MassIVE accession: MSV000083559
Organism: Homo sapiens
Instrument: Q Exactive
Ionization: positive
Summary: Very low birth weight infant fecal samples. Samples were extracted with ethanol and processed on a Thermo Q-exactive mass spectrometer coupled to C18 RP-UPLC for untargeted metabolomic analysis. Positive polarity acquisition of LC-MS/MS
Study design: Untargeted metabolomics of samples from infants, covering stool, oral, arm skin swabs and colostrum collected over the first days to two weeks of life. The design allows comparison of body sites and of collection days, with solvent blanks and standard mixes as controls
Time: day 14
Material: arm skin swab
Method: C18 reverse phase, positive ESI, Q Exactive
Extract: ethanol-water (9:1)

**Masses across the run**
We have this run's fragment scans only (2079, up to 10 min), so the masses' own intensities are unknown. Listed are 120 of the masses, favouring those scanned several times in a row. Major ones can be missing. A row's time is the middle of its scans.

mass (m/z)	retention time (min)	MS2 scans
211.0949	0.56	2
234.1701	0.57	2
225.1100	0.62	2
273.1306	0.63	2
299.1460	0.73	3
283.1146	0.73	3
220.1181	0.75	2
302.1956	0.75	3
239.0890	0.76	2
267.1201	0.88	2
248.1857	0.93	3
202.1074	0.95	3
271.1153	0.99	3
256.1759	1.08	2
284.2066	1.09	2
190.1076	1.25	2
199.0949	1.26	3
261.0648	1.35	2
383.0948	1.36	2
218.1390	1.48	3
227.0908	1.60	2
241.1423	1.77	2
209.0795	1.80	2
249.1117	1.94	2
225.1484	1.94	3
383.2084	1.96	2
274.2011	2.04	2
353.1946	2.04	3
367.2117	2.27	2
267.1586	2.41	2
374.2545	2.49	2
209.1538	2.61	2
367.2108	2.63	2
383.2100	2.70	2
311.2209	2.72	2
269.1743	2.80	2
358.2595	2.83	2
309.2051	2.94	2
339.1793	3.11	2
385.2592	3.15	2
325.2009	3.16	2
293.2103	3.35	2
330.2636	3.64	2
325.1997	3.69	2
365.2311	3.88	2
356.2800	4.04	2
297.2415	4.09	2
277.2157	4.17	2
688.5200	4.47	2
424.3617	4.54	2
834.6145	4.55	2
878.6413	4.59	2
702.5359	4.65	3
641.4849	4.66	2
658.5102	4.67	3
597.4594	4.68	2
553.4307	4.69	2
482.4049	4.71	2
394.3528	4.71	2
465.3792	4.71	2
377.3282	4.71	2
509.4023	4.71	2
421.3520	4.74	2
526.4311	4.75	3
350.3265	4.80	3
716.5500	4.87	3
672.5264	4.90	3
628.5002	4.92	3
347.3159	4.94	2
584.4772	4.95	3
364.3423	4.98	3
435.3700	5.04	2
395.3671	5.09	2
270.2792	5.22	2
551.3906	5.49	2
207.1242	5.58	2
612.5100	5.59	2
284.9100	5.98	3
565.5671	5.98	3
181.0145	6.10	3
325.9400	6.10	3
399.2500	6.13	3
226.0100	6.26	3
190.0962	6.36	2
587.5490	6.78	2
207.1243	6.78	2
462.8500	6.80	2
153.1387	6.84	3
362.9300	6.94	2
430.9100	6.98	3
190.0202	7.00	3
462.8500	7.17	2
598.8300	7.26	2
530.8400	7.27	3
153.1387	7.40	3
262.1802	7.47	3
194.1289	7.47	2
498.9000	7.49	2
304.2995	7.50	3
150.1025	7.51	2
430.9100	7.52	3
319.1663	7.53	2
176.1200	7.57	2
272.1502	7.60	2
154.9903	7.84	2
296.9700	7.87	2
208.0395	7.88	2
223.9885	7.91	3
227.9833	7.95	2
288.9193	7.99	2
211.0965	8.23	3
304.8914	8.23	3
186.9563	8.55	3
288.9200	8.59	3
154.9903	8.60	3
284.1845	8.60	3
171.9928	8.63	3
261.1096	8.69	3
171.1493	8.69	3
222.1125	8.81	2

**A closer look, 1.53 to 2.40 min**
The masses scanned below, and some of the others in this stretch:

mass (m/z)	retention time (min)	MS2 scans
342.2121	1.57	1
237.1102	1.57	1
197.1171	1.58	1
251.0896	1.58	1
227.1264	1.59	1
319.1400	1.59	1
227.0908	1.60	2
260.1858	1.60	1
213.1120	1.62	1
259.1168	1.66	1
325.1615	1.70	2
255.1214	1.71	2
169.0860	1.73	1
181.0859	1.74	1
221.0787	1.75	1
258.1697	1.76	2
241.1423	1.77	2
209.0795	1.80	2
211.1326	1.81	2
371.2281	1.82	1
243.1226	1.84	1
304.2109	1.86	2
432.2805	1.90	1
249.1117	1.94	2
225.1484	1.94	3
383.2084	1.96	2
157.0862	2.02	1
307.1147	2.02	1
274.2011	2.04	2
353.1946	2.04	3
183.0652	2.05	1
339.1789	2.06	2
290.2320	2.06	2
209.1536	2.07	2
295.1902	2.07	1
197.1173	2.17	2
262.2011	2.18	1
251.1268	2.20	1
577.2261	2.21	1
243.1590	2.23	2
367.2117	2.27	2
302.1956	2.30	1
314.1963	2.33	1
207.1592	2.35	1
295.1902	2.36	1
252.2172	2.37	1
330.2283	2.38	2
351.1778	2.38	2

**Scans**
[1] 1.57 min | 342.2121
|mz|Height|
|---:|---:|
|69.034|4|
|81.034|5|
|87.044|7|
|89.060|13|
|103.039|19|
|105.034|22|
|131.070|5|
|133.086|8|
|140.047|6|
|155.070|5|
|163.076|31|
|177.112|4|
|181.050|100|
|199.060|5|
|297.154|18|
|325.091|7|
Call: Ion formula probably C14H32NO8+.
Assigned peaks:
- 297.154: C12H25O8+
- 181.050: C9H9O4+
- 177.112: C8H17O4+
- 163.076: C10H11O2+
- 155.070: C8H11O3+
- 133.086: C6H13O3+
- 131.070: C6H11O3+
- 105.034: C7H5O+
- 103.039: C4H7O3+
- 89.060: C4H9O2+
- 87.044: C4H7O2+
- 81.034: C5H5O+
- 69.034: C4H5O+

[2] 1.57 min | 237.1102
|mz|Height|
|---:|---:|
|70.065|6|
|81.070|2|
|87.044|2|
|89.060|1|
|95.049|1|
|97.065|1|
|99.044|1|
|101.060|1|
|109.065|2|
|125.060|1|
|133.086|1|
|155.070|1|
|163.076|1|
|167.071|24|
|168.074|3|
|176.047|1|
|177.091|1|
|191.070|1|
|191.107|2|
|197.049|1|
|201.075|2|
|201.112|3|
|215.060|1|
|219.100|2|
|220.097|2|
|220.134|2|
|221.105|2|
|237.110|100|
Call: By mass alone: 89.060 C4H9O2+, 87.044 C4H7O2+, 81.070 C6H9+, 70.065 C4H8N+.

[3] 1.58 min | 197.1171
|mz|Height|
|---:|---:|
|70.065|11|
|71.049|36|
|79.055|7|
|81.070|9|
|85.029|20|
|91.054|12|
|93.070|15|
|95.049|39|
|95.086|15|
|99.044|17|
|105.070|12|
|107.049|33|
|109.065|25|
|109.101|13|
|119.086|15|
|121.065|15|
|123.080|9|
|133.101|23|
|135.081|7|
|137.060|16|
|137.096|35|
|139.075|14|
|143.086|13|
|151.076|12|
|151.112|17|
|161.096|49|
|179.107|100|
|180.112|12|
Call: Neutral losses: H2O to 179.107, 2 H2O to 161.096, C2H4O2 to 137.096, CH2O2 + H2O to 133.101. By mass alone: 135.081 C9H11O+, 133.101 C10H13+, 119.086 C9H11+, 109.101 C8H13+, 105.070 C8H9+, 95.086 C7H11+, 93.070 C7H9+, 91.054 C7H7+, 85.029 C4H5O2+, 81.070 C6H9+, 79.055 C6H7+, 71.049 C4H7O+.

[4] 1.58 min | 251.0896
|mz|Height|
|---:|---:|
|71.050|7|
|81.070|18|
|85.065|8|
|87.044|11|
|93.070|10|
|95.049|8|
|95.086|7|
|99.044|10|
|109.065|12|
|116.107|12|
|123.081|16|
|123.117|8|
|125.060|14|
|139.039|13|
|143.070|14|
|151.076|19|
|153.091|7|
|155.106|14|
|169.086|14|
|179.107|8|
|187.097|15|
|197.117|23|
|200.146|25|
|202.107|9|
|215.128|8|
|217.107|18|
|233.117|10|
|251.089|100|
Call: Ion formula C11H16NaO5+; adduct and structure open. This ion alone may not settle the call.
Assigned peaks:
- 251.089: precursor
- 187.097: C9H15O4+
- 169.086: C9H13O3+
- 155.106: C9H15O2+
- 153.091: C9H13O2+
- 151.076: C9H11O2+
- 143.070: C7H11O3+
- 139.039: C7H7O3+
- 125.060: C7H9O2+
- 123.117: C9H15+
- 123.081: C8H11O+
- 109.065: C7H9O+
- 99.044: C5H7O2+
- 95.086: C7H11+
- 95.049: C6H7O+
- 93.070: C7H9+
- 87.044: C4H7O2+
- 85.065: C5H9O+
- 81.070: C6H9+
- 71.050: C4H7O+

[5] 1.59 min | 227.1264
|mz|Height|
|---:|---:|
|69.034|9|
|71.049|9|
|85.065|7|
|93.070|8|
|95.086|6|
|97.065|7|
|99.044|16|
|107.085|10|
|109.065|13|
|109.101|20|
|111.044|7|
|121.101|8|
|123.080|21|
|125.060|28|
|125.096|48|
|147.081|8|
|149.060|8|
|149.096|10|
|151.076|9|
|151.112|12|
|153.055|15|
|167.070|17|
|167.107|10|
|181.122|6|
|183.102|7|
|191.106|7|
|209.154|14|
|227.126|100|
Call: Neutral losses: 2 H2O to 191.106, CH2O2 to 181.122. Ranked ion formulas (unconfirmed): C12H19O4+, score 0.84. Assuming C12H19O4+: peaks explained: 191.106 C12H15O2+, 183.102 C10H15O3+, 181.122 C11H17O2+, 167.107 C10H15O2+, 167.070 C9H11O3+, 153.055 C8H9O3+, 151.112 C10H15O+, 151.076 C9H11O2+, 149.096 C10H13O+, 149.060 C9H9O2+, 147.081 C10H11O+, 125.096 C8H13O+, 125.060 C7H9O2+, 123.080 C8H11O+, 121.101 C9H13+, 111.044 C6H7O2+, 109.101 C8H13+, 109.065 C7H9O+, 107.085 C8H11+, 99.044 C5H7O2+, 97.065 C6H9O+, 95.086 C7H11+, 93.070 C7H9+, 85.065 C5H9O+, 71.049 C4H7O+, 69.034 C4H5O+.

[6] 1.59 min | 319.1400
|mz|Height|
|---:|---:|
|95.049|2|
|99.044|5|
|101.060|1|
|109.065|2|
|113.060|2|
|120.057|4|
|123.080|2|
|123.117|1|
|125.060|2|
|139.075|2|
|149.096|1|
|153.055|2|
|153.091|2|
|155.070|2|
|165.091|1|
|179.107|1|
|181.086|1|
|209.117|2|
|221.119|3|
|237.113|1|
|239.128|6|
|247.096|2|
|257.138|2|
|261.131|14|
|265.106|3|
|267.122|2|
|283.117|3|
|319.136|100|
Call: By mass alone: 123.117 C9H15+.

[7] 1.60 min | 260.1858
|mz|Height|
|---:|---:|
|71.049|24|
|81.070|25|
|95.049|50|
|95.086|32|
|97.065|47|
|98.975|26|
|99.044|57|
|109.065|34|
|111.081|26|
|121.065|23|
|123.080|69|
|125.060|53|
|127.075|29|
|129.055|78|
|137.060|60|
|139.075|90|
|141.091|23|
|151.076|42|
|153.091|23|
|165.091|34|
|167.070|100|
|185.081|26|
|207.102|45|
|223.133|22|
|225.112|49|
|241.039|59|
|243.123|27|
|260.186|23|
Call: Likely formula C13H22O4 ([M+NH4]+, ion C13H26NO4+). This scan alone may not settle the call.
Assigned peaks:
- 260.186: precursor
- 165.091: C10H13O2+
- 141.091: C8H13O2+
- 139.075: C8H11O2+
- 137.060: C8H9O2+
- 129.055: C6H9O3+
- 127.075: C7H11O2+
- 125.060: C7H9O2+
- 123.080: C8H11O+
- 121.065: C8H9O+
- 111.081: C7H11O+
- 109.065: C7H9O+
- 99.044: C5H7O2+
- 97.065: C6H9O+
- 95.086: C7H11+
- 95.049: C6H7O+
- 81.070: C6H9+
- 71.049: C4H7O+

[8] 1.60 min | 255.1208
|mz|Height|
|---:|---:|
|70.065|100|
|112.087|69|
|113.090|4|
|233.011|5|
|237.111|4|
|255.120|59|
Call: By mass alone: 70.065 C4H8N+.

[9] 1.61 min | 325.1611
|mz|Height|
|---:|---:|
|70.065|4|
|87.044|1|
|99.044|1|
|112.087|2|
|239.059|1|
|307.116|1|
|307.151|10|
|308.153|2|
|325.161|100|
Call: Neutral losses: H2O to 307.151. Ranked ion formulas (unconfirmed): C12H25N2O8+, score 0.51. The first would be C12H24N2O8 as [M+H]+. Assuming C12H25N2O8+: fragments: 307.151 C12H23N2O7+, 99.044 C5H7O2+, 87.044 C4H7O2+, 70.065 C4H8N+.

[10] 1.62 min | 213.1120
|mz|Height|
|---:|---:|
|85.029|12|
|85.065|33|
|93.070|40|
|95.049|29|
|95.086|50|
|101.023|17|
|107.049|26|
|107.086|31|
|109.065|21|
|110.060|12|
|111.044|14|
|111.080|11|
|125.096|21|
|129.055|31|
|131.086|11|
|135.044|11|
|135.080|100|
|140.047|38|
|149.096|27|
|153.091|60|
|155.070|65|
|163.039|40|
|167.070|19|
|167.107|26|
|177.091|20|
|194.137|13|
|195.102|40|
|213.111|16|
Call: Ion formula C11H17O4+; adduct and structure open. This scan alone may not settle the call.
Assigned peaks:
- 213.111: precursor
- 195.102: C11H15O3+
- 177.091: C11H13O2+
- 167.107: C10H15O2+
- 167.070: C9H11O3+
- 155.070: C8H11O3+
- 153.091: C9H13O2+
- 149.096: C10H13O+
- 140.047: C7H8O3+•
- 135.080: C9H11O+
- 135.044: C8H7O2+
- 131.086: C10H11+
- 129.055: C6H9O3+
- 125.096: C8H13O+
- 111.080: C7H11O+
- 111.044: C6H7O2+
- 109.065: C7H9O+
- 107.086: C8H11+
- 107.049: C7H7O+
- 101.023: C4H5O3+
- 95.086: C7H11+
- 95.049: C6H7O+
- 93.070: C7H9+
- 85.065: C5H9O+
- 85.029: C4H5O2+

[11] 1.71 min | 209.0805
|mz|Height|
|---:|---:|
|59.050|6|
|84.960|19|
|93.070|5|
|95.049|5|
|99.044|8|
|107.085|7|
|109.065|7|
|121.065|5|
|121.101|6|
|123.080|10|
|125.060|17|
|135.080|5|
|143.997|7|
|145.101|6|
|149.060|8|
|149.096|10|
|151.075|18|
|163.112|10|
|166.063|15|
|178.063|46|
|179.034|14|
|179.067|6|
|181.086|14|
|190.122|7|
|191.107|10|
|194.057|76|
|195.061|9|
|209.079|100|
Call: Neutral losses: CO to 181.086, C2H4O2 to 149.060, C3H2O3 to 123.080. Ranked ion formulas (unconfirmed): C11H13O4+, score 0.85. Assuming C11H13O4+: fragments: 181.086 C10H13O3+, 179.034 C9H7O4+, 151.075 C9H11O2+, 149.060 C9H9O2+, 135.080 C9H11O+, 125.060 C7H9O2+, 123.080 C8H11O+, 121.101 C9H13+, 121.065 C8H9O+, 109.065 C7H9O+, 107.085 C8H11+, 99.044 C5H7O2+, 95.049 C6H7O+, 93.070 C7H9+, 59.050 C3H7O+. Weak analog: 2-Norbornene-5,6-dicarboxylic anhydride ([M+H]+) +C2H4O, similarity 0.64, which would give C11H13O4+.

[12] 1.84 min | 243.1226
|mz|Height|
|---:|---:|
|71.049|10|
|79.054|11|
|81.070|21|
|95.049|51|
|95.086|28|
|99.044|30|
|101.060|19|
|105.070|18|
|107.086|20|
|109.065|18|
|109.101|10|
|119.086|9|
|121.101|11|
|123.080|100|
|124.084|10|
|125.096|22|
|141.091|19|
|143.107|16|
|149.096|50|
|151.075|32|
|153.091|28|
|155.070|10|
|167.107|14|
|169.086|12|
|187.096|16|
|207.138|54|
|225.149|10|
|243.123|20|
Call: Likely formula C12H18O5 ([M+H]+, ion C12H19O5+).
Assigned peaks:
- 243.123: precursor
- 187.096: C9H15O4+
- 169.086: C9H13O3+
- 167.107: C10H15O2+
- 155.070: C8H11O3+
- 153.091: C9H13O2+
- 151.075: C9H11O2+
- 149.096: C10H13O+
- 143.107: C8H15O2+
- 141.091: C8H13O2+
- 125.096: C8H13O+
- 123.080: C8H11O+
- 121.101: C9H13+
- 119.086: C9H11+
- 109.101: C8H13+
- 109.065: C7H9O+
- 107.086: C8H11+
- 105.070: C8H9+
- 101.060: C5H9O2+
- 99.044: C5H7O2+
- 95.086: C7H11+
- 95.049: C6H7O+
- 81.070: C6H9+
- 79.054: C6H7+
- 71.049: C4H7O+

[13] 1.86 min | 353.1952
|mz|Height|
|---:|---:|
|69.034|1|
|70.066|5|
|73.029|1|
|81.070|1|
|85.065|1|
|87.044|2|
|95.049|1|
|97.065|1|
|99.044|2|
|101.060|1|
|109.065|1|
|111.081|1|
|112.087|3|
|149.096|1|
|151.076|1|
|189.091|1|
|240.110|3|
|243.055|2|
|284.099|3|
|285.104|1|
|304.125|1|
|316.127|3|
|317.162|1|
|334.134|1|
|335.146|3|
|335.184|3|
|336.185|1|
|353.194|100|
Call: Neutral losses: H2O to 335.184. By mass alone: 111.081 C7H11O+, 101.060 C5H9O2+, 87.044 C4H7O2+, 81.070 C6H9+, 73.029 C3H5O2+, 70.066 C4H8N+, 69.034 C4H5O+.

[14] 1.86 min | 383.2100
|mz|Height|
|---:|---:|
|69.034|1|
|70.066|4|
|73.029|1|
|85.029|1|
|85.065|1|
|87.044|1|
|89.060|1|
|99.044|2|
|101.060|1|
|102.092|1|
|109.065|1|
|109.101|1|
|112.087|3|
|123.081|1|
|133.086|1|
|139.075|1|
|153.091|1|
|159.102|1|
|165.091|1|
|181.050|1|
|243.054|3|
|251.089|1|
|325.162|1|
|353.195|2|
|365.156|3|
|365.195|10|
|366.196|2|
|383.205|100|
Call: By mass alone: 159.102 C8H15O3+, 133.086 C6H13O3+, 109.101 C8H13+, 102.092 C5H12NO+, 89.060 C4H9O2+, 87.044 C4H7O2+, 85.065 C5H9O+, 85.029 C4H5O2+, 73.029 C3H5O2+, 70.066 C4H8N+, 69.034 C4H5O+.

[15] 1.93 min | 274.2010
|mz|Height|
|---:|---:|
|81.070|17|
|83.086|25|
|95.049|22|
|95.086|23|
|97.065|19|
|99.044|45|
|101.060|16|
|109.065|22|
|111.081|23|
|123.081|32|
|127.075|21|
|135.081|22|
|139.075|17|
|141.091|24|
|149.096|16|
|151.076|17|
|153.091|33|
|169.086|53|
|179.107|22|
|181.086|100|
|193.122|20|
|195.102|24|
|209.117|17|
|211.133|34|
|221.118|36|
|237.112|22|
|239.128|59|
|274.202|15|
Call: Ion formula probably C14H28NO4+.
Assigned peaks:
- 274.202: precursor
- 211.133: C12H19O3+
- 193.122: C12H17O2+
- 179.107: C11H15O2+
- 149.096: C10H13O+
- 141.091: C8H13O2+
- 139.075: C8H11O2+
- 135.081: C9H11O+
- 127.075: C7H11O2+
- 123.081: C8H11O+
- 111.081: C7H11O+
- 109.065: C7H9O+
- 101.060: C5H9O2+
- 99.044: C5H7O2+
- 97.065: C6H9O+
- 95.086: C7H11+
- 95.049: C6H7O+
- 83.086: C6H11+
- 81.070: C6H9+

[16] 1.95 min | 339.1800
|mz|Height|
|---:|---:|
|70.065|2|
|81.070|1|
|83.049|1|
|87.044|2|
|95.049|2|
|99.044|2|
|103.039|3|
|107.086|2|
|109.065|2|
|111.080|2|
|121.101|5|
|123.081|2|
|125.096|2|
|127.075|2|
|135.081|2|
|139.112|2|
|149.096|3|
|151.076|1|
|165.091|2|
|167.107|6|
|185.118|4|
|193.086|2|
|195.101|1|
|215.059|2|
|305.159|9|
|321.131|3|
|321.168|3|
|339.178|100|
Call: Neutral losses: H2O to 321.168. By mass alone: 139.112 C9H15O+, 135.081 C9H11O+, 121.101 C9H13+, 107.086 C8H11+, 103.039 C4H7O3+, 87.044 C4H7O2+, 81.070 C6H9+, 70.065 C4H8N+.

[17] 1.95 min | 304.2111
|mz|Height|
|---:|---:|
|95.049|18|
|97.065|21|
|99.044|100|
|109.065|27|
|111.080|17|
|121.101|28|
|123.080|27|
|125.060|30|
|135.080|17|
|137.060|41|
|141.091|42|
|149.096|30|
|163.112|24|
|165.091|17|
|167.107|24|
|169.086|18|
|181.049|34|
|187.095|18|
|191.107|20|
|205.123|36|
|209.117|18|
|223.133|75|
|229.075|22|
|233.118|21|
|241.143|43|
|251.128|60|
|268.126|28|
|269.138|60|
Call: Ion formula probably C15H30NO5+. This ion alone may not settle the call.
Assigned peaks:
- 241.143: C13H21O4+
- 223.133: C13H19O3+
- 209.117: C12H17O3+
- 205.123: C13H17O2+
- 191.107: C12H15O2+
- 167.107: C10H15O2+
- 165.091: C10H13O2+
- 163.112: C11H15O+
- 149.096: C10H13O+
- 141.091: C8H13O2+
- 137.060: C8H9O2+
- 135.080: C9H11O+
- 125.060: C7H9O2+
- 123.080: C8H11O+
- 121.101: C9H13+
- 111.080: C7H11O+
- 109.065: C7H9O+
- 99.044: C5H7O2+
- 97.065: C6H9O+
- 95.049: C6H7O+

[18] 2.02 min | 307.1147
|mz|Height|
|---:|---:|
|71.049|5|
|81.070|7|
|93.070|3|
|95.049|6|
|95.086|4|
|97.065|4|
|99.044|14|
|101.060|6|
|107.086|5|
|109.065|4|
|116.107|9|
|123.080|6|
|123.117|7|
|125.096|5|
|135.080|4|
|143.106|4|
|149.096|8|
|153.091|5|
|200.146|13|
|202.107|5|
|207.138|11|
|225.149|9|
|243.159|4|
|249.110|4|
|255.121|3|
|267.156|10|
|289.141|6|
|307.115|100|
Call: Likely formula C14H20O6 ([M+Na]+, ion C14H20NaO6+). This ion alone may not settle the call.
Assigned peaks:
- 307.115: precursor
- 249.110: C12H18NaO4+
- 153.091: C9H13O2+
- 149.096: C10H13O+
- 143.106: C8H15O2+
- 135.080: C9H11O+
- 125.096: C8H13O+
- 123.117: C9H15+
- 123.080: C8H11O+
- 109.065: C7H9O+
- 107.086: C8H11+
- 101.060: C5H9O2+
- 99.044: C5H7O2+
- 97.065: C6H9O+
- 95.086: C7H11+
- 95.049: C6H7O+
- 93.070: C7H9+
- 81.070: C6H9+
- 71.049: C4H7O+

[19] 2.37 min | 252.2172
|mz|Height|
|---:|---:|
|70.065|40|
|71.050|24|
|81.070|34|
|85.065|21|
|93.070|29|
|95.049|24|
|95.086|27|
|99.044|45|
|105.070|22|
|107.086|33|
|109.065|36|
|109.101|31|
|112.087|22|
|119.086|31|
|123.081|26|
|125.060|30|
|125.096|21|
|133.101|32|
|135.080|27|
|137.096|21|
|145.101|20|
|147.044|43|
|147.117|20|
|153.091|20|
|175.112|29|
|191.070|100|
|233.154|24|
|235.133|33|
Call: Ion formula probably C12H30NO4+. The call may need more than this one scan.
Assigned peaks:
- 137.096: C9H13O+
- 133.101: C10H13+
- 125.096: C8H13O+
- 123.081: C8H11O+
- 119.086: C9H11+
- 109.101: C8H13+
- 109.065: C7H9O+
- 107.086: C8H11+
- 105.070: C8H9+
- 99.044: C5H7O2+
- 95.086: C7H11+
- 95.049: C6H7O+
- 93.070: C7H9+
- 85.065: C5H9O+
- 81.070: C6H9+
- 71.050: C4H7O+

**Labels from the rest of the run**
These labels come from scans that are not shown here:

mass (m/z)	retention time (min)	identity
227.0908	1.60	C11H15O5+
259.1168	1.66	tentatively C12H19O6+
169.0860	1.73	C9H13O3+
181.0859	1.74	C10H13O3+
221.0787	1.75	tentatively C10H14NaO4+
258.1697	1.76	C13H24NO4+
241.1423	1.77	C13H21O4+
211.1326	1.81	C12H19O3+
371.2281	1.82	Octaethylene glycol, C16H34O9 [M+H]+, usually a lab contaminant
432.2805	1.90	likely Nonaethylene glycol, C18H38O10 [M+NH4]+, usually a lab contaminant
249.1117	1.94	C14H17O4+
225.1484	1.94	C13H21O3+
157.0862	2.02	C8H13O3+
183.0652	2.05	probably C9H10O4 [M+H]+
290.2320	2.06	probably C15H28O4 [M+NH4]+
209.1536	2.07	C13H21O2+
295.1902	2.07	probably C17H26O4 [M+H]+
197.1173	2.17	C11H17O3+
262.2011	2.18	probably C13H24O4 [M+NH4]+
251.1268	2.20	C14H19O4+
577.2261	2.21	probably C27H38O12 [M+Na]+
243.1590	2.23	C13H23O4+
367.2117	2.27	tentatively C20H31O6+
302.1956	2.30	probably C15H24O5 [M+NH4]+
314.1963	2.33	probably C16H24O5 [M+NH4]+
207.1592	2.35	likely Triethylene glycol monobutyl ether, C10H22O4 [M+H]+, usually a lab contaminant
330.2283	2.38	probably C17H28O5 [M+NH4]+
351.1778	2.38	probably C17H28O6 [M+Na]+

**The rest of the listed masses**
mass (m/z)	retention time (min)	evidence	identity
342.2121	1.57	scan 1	tentatively C14H32NO8+
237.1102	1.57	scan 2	unlabelled
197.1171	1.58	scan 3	unlabelled
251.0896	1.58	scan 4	probably C11H16NaO5+
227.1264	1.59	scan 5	unlabelled
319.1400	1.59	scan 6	unlabelled
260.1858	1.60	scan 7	probably C13H22O4 [M+NH4]+
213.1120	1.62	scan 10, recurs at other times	probably C11H17O4+ (perhaps background, or a peak's tail)
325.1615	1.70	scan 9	unlabelled
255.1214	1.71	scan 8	unlabelled
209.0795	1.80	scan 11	unlabelled
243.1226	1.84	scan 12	probably C12H18O5 [M+H]+
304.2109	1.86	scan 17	tentatively C15H30NO5+
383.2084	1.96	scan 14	unlabelled
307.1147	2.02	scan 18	probably C14H20O6 [M+Na]+
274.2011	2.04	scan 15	tentatively C14H28NO4+
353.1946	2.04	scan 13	unlabelled
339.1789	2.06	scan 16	unlabelled
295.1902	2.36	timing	probably [M+H-H2O]+ of the molecule that gives 330.2283 (C17H28O5)
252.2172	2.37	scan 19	tentatively C12H30NO4+

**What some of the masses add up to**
- At 2.38 min, 2 masses probably come from one molecule, C17H28O5: 330.2283 [M+NH4]+ and 295.1902 [M+H-H2O]+.